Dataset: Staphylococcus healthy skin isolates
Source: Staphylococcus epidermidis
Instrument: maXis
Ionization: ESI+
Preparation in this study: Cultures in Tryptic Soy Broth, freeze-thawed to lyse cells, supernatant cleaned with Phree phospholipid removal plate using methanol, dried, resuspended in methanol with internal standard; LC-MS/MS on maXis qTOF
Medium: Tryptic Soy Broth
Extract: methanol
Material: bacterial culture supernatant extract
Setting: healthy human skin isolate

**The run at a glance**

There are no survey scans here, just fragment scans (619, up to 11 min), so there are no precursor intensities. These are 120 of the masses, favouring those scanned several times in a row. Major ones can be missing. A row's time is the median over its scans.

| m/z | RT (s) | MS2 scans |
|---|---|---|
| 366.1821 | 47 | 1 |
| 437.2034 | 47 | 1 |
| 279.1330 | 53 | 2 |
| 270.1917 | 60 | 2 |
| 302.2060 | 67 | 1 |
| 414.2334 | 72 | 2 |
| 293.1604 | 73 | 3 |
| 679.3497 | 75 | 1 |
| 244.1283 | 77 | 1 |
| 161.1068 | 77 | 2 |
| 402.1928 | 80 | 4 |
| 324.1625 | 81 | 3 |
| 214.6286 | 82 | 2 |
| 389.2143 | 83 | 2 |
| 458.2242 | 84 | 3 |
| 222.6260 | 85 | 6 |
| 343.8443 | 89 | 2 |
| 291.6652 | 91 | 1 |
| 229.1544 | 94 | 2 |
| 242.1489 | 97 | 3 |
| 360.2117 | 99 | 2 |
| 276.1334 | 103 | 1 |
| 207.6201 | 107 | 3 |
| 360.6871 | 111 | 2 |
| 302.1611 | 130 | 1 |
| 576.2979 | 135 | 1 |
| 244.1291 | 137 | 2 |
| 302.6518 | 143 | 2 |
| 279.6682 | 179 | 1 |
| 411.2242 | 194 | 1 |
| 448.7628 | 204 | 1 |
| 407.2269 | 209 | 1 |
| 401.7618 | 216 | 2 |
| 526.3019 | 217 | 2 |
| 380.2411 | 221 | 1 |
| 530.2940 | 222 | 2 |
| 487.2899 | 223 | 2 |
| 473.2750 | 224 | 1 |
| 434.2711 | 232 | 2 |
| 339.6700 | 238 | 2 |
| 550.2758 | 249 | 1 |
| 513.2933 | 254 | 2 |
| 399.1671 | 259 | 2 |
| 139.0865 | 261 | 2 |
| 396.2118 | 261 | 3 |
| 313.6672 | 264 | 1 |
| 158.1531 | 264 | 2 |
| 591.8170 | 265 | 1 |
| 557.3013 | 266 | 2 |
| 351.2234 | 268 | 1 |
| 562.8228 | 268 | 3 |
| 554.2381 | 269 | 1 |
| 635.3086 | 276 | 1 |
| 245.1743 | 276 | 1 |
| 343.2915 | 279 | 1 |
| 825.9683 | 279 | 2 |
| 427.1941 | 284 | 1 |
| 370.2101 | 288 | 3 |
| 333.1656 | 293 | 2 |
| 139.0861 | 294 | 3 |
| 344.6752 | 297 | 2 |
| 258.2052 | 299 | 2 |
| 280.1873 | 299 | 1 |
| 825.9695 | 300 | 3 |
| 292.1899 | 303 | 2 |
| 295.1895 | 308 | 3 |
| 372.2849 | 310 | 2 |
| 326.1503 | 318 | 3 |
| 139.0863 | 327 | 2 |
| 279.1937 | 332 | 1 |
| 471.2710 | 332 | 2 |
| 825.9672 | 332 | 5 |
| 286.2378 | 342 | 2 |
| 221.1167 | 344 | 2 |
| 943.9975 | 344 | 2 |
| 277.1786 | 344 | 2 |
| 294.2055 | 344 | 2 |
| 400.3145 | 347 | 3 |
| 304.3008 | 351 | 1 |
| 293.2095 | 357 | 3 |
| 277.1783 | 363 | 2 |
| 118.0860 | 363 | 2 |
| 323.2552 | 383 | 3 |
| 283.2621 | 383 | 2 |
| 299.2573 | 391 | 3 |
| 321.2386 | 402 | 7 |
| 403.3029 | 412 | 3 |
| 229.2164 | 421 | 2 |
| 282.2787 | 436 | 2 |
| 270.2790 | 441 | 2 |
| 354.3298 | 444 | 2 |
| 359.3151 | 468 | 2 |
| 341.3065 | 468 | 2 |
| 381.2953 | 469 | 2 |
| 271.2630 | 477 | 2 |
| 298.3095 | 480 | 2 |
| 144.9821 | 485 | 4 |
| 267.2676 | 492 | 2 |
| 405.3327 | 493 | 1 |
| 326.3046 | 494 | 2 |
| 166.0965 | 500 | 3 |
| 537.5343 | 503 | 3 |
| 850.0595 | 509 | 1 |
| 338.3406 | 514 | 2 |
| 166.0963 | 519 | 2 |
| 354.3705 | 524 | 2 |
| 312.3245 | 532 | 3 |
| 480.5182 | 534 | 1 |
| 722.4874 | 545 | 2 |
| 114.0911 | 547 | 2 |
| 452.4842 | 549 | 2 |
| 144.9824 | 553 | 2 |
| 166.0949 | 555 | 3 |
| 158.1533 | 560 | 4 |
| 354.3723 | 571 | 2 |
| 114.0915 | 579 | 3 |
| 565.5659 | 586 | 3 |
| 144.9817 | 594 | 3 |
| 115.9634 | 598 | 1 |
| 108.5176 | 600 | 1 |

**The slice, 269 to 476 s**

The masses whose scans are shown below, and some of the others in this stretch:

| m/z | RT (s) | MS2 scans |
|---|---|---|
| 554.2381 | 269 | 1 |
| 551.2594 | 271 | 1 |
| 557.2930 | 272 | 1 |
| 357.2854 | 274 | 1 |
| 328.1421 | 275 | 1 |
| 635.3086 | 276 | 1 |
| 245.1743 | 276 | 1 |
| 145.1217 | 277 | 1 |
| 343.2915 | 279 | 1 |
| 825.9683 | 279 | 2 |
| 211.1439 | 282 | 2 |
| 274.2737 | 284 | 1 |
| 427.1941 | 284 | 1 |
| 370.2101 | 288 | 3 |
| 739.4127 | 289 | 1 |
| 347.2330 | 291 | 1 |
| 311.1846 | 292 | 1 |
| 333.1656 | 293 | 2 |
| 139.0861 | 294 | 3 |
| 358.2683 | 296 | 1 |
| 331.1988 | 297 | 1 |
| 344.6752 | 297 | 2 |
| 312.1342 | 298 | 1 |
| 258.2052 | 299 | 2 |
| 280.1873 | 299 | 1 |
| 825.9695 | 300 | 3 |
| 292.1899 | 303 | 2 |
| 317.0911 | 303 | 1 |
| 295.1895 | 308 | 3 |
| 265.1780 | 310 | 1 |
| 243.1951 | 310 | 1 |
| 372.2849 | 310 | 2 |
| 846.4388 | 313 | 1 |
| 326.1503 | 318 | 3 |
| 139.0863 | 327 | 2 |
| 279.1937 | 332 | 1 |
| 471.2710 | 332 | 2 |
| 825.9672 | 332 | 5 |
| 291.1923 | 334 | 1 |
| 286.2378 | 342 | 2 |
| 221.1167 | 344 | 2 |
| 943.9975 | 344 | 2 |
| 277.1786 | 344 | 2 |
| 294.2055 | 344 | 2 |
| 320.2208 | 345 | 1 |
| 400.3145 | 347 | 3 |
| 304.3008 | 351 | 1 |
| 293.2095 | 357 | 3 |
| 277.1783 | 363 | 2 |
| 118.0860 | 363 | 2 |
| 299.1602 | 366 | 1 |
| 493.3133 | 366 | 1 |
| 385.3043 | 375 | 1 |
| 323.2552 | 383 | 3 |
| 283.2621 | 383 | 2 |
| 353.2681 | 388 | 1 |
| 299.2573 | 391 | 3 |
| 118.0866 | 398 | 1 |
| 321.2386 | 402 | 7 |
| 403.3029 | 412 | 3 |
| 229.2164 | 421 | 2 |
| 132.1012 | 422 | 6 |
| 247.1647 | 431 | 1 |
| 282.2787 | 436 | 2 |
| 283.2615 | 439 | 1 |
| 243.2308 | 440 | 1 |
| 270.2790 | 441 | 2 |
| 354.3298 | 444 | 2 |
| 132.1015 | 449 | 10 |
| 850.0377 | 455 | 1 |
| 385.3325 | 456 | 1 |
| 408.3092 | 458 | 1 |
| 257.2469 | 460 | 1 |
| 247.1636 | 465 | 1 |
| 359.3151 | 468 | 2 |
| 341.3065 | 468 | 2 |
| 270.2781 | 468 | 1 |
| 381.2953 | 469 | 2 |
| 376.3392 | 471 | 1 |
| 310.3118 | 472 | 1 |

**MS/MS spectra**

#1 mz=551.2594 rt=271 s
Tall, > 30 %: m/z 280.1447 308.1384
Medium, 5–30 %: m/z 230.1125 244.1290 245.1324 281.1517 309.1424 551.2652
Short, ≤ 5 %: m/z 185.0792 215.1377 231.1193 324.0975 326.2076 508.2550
C28H35N6O6+; most likely C28H34N6O6 as [M+H]+. No structure assigned. A better scan would help confirm this.
Annotated peaks:
  551.2652: precursor
  324.0975: C17H14N3O4+
  280.1447: C17H18N3O+
  244.1290: C10H18N3O4+
  230.1125: C9H16N3O4+
  215.1377: C10H19N2O3+

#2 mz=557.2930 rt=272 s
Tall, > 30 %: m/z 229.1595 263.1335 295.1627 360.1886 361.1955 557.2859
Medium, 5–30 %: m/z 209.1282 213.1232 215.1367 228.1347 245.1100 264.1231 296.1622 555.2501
C29H41N4O7+; most likely C29H40N4O7 as [M+H]+. No structure assigned. A better scan would help confirm this.
Annotated peaks:
  264.1231: C14H18NO4+
  263.1335: C9H19N4O5+
  229.1595: C16H21O+
  228.1347: C10H18N3O3+
  215.1367: C10H19N2O3+
  213.1232: C10H17N2O3+
  209.1282: C11H17N2O2+

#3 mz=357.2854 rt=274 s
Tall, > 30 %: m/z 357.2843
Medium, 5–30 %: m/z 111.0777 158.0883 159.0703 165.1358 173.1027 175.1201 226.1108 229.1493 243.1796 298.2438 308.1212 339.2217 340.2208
Tentative composition C18H37N4O3+. A better scan would help confirm this.

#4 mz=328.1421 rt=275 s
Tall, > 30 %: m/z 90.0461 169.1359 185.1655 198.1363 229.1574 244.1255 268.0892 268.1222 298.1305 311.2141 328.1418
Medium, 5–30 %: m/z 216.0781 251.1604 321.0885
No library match. No confident formula. Precursor loses CH2O to 298.1305, C2H4O2 to 268.1222.

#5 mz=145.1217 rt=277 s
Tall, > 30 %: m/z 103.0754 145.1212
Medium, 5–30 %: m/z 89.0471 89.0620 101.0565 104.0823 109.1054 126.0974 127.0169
C8H17O2+; most likely C8H16O2 as [M+H]+. No structure assigned.

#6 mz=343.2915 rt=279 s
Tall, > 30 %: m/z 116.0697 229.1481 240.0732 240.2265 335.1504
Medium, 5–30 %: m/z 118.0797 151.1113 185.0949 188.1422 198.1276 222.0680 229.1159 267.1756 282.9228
Tentative composition C19H39N2O3+. A better scan would help confirm this. Much of the strong signal is not assigned to this ion.

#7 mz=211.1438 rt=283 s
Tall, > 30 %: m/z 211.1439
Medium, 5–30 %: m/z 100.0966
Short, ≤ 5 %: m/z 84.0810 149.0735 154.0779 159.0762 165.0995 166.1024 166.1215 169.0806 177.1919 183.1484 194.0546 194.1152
C11H19N2O2+; most likely C11H18N2O2 as [M+H]+. No structure assigned.

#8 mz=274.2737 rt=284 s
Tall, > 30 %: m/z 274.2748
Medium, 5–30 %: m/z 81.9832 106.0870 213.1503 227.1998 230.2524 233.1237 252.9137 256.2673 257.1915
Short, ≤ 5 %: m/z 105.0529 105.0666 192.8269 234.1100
Tentative composition C16H36NO2+.

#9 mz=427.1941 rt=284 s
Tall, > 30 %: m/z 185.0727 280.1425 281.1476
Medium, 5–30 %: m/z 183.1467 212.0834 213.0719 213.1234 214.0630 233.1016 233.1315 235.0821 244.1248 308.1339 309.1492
C22H27N4O5+; most likely C22H26N4O5 as [M+H]+. No structure assigned. A better scan would help confirm this.
Annotated peaks:
  309.1492: C20H21O3+
  280.1425: C17H18N3O+
  235.0821: C10H11N4O3+
  233.1315: C18H17+
  233.1016: C11H13N4O2+
  213.1234: C10H17N2O3+
  213.0719: C17H9+
  185.0727: C11H9N2O+

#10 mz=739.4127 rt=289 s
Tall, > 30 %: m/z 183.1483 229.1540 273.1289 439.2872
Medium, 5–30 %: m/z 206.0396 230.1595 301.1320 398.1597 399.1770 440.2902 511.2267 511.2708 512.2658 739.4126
C37H55N8O8+; most likely C37H54N8O8 as [M+H]+. No structure assigned. A better scan would help confirm this.
Annotated peaks:
  739.4126: precursor
  183.1483: C10H19N2O+

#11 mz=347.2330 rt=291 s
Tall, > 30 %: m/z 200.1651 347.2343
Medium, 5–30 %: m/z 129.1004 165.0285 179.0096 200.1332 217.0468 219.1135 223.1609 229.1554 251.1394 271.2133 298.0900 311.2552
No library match. Candidate ion formulas, none certain: C20H31N2O3+, score 0.18. Precursor loses HCl to 311.2552.

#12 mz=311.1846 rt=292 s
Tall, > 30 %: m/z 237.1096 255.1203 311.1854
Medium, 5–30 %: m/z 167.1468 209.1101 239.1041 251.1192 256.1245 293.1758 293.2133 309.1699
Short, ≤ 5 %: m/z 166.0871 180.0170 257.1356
C17H27O5+; most likely C17H26O5 as [M+H]+. No structure assigned. A better scan would help confirm this.
Annotated peaks:
  311.1854: precursor
  293.1758: C17H25O4+
  257.1356: C13H21O5+
  255.1203: C13H19O5+
  237.1096: C13H17O4+

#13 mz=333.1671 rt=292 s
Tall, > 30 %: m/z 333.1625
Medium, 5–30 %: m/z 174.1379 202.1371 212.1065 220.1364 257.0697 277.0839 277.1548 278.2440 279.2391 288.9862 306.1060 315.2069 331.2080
Comes out with scan 12, and together they fit one molecule, C17H26O5, as [M+H]+ there and [M+Na]+ here. The ion is then C17H26NaO5+.

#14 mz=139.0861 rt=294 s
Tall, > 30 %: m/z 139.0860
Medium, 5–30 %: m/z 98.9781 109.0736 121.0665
Tentative composition C7H11N2O+. A better scan would help confirm this.

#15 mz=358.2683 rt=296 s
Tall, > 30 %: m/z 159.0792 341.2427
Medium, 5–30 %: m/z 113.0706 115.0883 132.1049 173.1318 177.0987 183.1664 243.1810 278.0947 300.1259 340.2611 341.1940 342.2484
C18H36N3O4+; most likely C18H35N3O4 as [M+H]+. No structure assigned.
Annotated peaks:
  341.2427: C18H33N2O4+
  340.2611: C18H34N3O3+
  173.1318: C13H17+
  159.0792: C11H11O+
  113.0706: C5H9N2O+

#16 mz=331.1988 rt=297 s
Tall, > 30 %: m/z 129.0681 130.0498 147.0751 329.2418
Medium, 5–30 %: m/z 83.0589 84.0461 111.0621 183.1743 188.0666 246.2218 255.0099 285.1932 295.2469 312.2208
Tentatively Trp-C8:0, CCCCCCCC(=O)NC(Cc1c[nH]c2ccccc12)C(=O)O or a related isomer (C19H26N2O3, [M+H]+). A better scan would help confirm this.
Annotated peaks:
  285.1932: C18H25N2O+
  183.1743: C12H23O+
  147.0751: C5H11N2O3+
  130.0498: C5H8NO3+
  129.0681: C10H9+
  84.0461: C4H6NO+
  83.0589: C4H7N2+
Possible structures for C19H26N2O3 [M+H]+ (probability):
  0.27 Trp-C8:0, CCCCCCCC(=O)NC(Cc1c[nH]c2ccccc12)C(=O)O
  0.73 not listed

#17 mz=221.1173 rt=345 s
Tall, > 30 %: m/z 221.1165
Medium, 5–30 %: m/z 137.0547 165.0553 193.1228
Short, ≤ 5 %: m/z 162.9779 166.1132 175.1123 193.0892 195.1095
C13H17O3+; most likely C13H16O3 as [M+H]+. No structure assigned.
Annotated peaks:
  221.1165: precursor
  193.1228: C12H17O2+
  175.1123: C12H15O+
  165.0553: C9H9O3+
Possible structures for C13H16O3 [M+H]+ (probability):
  0.10 8-methoxy-2,2-dimethyl-3,4-dihydrochromene-6-carbaldehyde, COc1cc(C=O)cc2c1OC(C)(C)CC2
  0.04 7-methoxy-2,2-dimethyl-3,4-dihydrochromene-6-carbaldehyde, COc1cc2c(cc1C=O)CCC(C)(C)O2
  0.03 2-hydroxy-4-methoxy-5-(2-methylbut-3-en-2-yl)benzaldehyde, C=CC(C)(C)c1cc(C=O)c(O)cc1OC
  0.83 not listed

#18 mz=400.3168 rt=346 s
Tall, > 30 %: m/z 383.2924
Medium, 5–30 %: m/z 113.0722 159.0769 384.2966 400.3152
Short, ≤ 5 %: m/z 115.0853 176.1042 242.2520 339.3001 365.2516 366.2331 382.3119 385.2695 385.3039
C21H42N3O4+; most likely C21H41N3O4 as [M+H]+. No structure assigned. Likely class: Carboxylic acids and derivatives.
Annotated peaks:
  400.3152: precursor
  383.2924: C21H39N2O4+
  159.0769: C6H11N2O3+
  113.0722: C5H9N2O+
Possible structures for C21H41N3O4 [M+H]+ (probability):
  0.09 Citrulline-C15:0, CCCCCCCCCCCCCCC(=O)NC(CCCNC(N)=O)C(=O)O (in silico)
  0.91 not listed

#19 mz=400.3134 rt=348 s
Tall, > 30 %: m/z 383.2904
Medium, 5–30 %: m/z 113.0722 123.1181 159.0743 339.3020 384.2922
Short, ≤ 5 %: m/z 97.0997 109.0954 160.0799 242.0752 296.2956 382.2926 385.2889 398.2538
C21H42N3O4+; most likely C21H41N3O4 as [M+H]+. No structure assigned. Likely class: Carboxylic acids and derivatives.
Annotated peaks:
  383.2904: C21H39N2O4+
  339.3020: C20H39N2O2+
  296.2956: C19H38NO+
  159.0743: C6H11N2O3+
  123.1181: C9H15+
  113.0722: C5H9N2O+
Possible structures for C21H41N3O4 [M+H]+ (probability):
  0.09 Citrulline-C15:0, CCCCCCCCCCCCCCC(=O)NC(CCCNC(N)=O)C(=O)O (in silico)
  0.91 not listed

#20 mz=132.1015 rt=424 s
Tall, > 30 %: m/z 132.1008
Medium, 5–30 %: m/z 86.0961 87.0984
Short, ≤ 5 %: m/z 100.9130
C6H14NO2+; most likely C6H13NO2 as [M+H]+. No structure assigned. Likely class: Carboxylic acids and derivatives.
Annotated peaks:
  132.1008: precursor
  86.0961: C5H12N+

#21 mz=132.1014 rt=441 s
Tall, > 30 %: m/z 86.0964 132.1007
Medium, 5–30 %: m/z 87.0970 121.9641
C6H14NO2+; most likely C6H13NO2 as [M+H]+. No structure assigned. Likely class: Carboxylic acids and derivatives.
Annotated peaks:
  132.1007: precursor
  86.0964: C5H12N+

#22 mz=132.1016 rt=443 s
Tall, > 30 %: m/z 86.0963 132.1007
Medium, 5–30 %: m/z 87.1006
C6H14NO2+; most likely C6H13NO2 as [M+H]+. No structure assigned. Likely class: Carboxylic acids and derivatives.
Annotated peaks:
  132.1007: precursor
  86.0963: C5H12N+
Possible structures for C6H13NO2 [M+H]+ (probability):
  0.31 Leucine, CC(C)CC(N)C(=O)O
  0.07 Isoleucine, CCC(C)C(N)C(=O)O
  0.62 not listed

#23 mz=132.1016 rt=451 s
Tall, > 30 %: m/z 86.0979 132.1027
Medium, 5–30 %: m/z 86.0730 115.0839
C6H14NO2+; most likely C6H13NO2 as [M+H]+. No structure assigned. Likely class: Carboxylic acids and derivatives.
Annotated peaks:
  132.1027: precursor
  86.0979: C5H12N+

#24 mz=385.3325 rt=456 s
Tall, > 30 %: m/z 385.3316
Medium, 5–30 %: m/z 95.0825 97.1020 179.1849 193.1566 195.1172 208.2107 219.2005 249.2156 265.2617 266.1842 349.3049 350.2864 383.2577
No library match. No confident formula. By mass alone: 97.1020 C7H13+.

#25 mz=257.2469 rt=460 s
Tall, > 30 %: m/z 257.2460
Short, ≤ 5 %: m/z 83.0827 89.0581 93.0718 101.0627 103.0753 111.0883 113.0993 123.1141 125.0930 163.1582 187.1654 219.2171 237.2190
Tentative composition C16H33O2+.

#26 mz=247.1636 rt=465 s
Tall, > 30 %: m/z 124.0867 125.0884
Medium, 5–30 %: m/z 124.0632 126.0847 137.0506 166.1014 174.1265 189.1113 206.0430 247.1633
Composition C12H19N6+; not identified further. A better scan would help confirm this.
Annotated peaks:
  247.1633: precursor
  189.1113: C10H13N4+
  124.0867: C6H10N3+

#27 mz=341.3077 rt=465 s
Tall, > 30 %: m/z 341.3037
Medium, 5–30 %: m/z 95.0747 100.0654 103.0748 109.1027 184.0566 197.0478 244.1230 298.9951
Tentative composition C21H41O3+. A better scan would help confirm this.

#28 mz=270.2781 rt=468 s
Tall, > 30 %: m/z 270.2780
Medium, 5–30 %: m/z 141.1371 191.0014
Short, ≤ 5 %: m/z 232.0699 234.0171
Tentative composition C17H36NO+. A better scan would help confirm this.

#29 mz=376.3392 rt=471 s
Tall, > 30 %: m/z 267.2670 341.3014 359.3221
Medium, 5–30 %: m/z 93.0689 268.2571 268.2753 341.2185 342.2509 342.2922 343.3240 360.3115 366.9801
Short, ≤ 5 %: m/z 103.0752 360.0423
Tentatively the lipid MG 18:0 (C21H42O4, [M+NH4]+).
Annotated peaks:
  360.3115: C20H42NO4+
  341.3014: C21H41O3+
  267.2670: C18H35O+
  103.0752: C5H11O2+
  93.0689: C7H9+

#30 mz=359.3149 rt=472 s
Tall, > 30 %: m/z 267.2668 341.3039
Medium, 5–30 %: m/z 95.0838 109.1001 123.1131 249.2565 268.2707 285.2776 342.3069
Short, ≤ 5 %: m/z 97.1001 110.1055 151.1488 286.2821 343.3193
Appears at about the same time as scan 29, and the two masses fit one molecule, C21H42O4, as [M+NH4]+ there and [M+H]+ here. Probably MG 18:0, C21H42O4, as [M+H]+.
Annotated peaks:
  341.3039: C21H41O3+
  285.2776: C18H37O2+
  267.2668: C18H35O+
  249.2565: C18H33+
  109.1001: C8H13+
  95.0838: C7H11+

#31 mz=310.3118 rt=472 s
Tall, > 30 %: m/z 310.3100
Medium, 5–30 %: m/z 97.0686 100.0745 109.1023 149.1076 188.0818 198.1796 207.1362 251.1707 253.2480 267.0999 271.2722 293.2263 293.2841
Tentative composition C20H40NO+. A better scan would help confirm this.

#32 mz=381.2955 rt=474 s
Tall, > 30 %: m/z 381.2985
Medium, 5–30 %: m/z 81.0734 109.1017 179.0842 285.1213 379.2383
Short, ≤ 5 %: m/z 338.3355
Comes out with scan 30, and together they fit one molecule, C21H42O4, as [M+H]+ there and [M+Na]+ here. The ion is then C21H42NaO4+.

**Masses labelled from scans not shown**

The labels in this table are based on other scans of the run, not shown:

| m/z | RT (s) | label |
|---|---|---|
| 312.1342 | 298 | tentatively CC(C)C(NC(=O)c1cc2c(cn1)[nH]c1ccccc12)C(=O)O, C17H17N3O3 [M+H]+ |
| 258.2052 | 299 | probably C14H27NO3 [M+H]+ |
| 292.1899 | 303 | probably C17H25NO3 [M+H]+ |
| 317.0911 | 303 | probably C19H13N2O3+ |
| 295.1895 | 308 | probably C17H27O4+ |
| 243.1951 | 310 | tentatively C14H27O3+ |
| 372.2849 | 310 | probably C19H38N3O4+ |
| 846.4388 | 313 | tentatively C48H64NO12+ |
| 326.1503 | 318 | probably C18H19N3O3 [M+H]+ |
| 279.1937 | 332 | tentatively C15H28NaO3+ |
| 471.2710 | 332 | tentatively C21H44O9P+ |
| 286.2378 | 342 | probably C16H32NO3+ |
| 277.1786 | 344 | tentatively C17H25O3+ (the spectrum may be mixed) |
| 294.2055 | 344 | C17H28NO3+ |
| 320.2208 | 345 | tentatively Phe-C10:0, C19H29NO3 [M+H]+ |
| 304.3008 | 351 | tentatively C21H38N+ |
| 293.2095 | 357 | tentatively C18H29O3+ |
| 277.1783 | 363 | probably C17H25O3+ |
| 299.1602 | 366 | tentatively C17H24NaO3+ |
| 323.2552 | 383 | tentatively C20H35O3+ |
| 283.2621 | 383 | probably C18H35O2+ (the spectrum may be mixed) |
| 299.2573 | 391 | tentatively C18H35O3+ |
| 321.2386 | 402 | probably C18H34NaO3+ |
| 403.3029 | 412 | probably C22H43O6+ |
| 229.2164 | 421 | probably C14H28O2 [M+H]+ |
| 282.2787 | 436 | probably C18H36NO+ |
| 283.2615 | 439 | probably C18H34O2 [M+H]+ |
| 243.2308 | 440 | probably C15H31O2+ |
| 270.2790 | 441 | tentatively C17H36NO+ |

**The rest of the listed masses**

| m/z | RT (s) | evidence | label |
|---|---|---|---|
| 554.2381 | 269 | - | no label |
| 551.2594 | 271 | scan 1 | probably C28H34N6O6 [M+H]+ |
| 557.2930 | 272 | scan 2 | probably C29H40N4O7 [M+H]+ |
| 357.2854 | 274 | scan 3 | tentatively C18H37N4O3+ |
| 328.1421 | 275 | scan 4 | no label |
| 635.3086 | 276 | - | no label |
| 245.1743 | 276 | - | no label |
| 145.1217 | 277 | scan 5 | probably C8H16O2 [M+H]+ |
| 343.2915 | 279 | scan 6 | tentatively C19H39N2O3+ (the spectrum may be mixed) |
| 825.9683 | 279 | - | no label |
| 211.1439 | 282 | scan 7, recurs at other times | probably C11H18N2O2 [M+H]+ (perhaps background, or a peak's tail) |
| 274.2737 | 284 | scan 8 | tentatively C16H36NO2+ |
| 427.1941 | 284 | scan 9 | probably C22H26N4O5 [M+H]+ |
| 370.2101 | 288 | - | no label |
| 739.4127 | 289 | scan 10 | probably C37H54N8O8 [M+H]+ |
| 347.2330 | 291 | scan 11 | no label |
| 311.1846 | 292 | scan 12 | probably C17H26O5 [M+H]+ |
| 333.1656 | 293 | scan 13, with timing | probably [M+Na]+ of the molecule that gives 311.1846 (C17H26O5) |
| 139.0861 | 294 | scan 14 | tentatively C7H11N2O+ |
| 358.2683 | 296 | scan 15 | probably C18H35N3O4 [M+H]+ |
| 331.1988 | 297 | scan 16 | tentatively Trp-C8:0 or an isomer, C19H26N2O3 [M+H]+ |
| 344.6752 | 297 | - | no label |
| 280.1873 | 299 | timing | probably [M+Na]+ of the molecule that gives 258.2052 (C14H27NO3) |
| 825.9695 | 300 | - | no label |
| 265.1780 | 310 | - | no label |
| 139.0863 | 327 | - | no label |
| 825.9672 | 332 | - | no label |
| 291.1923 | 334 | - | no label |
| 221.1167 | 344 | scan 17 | probably C13H16O3 [M+H]+ |
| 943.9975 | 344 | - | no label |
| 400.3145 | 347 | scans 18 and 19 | probably C21H41N3O4 [M+H]+ |
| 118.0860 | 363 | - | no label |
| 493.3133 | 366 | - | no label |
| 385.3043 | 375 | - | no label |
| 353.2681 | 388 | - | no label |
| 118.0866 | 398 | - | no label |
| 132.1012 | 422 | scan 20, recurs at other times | probably C6H13NO2 [M+H]+ (perhaps background, or a peak's tail) |
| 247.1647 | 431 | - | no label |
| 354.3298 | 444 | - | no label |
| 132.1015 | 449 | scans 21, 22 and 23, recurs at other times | probably C6H13NO2 [M+H]+ (perhaps background, or a peak's tail) |
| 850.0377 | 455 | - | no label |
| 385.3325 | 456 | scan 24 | no label |
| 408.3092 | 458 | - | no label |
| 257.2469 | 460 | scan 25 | tentatively C16H33O2+ |
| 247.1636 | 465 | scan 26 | probably C12H19N6+ |
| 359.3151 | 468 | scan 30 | likely MG 18:0, C21H42O4 [M+H]+ |
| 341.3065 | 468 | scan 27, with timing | probably [M+H-H2O]+ of the molecule that gives 359.3151 (likely MG 18:0) |
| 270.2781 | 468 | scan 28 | tentatively C17H36NO+ |
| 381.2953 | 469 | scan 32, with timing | probably [M+Na]+ of the molecule that gives 359.3151 (likely MG 18:0) |
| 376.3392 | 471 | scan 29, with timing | probably [M+NH4]+ of the molecule that gives 359.3151 (likely MG 18:0) |
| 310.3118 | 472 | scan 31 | tentatively C20H40NO+ |

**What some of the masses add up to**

- At 292 s, 2 masses probably come from one molecule, C17H26O5: 311.1846 [M+H]+ and 333.1656 [M+Na]+.
- At 299 s, 2 masses probably come from one molecule, C14H27NO3: 258.2052 [M+H]+ and 280.1873 [M+Na]+.
- At 468 s, 4 masses probably come from one molecule, likely MG 18:0 (C21H42O4): 359.3151 [M+H]+, 381.2953 [M+Na]+, 376.3392 [M+NH4]+ and 341.3065 [M+H-H2O]+.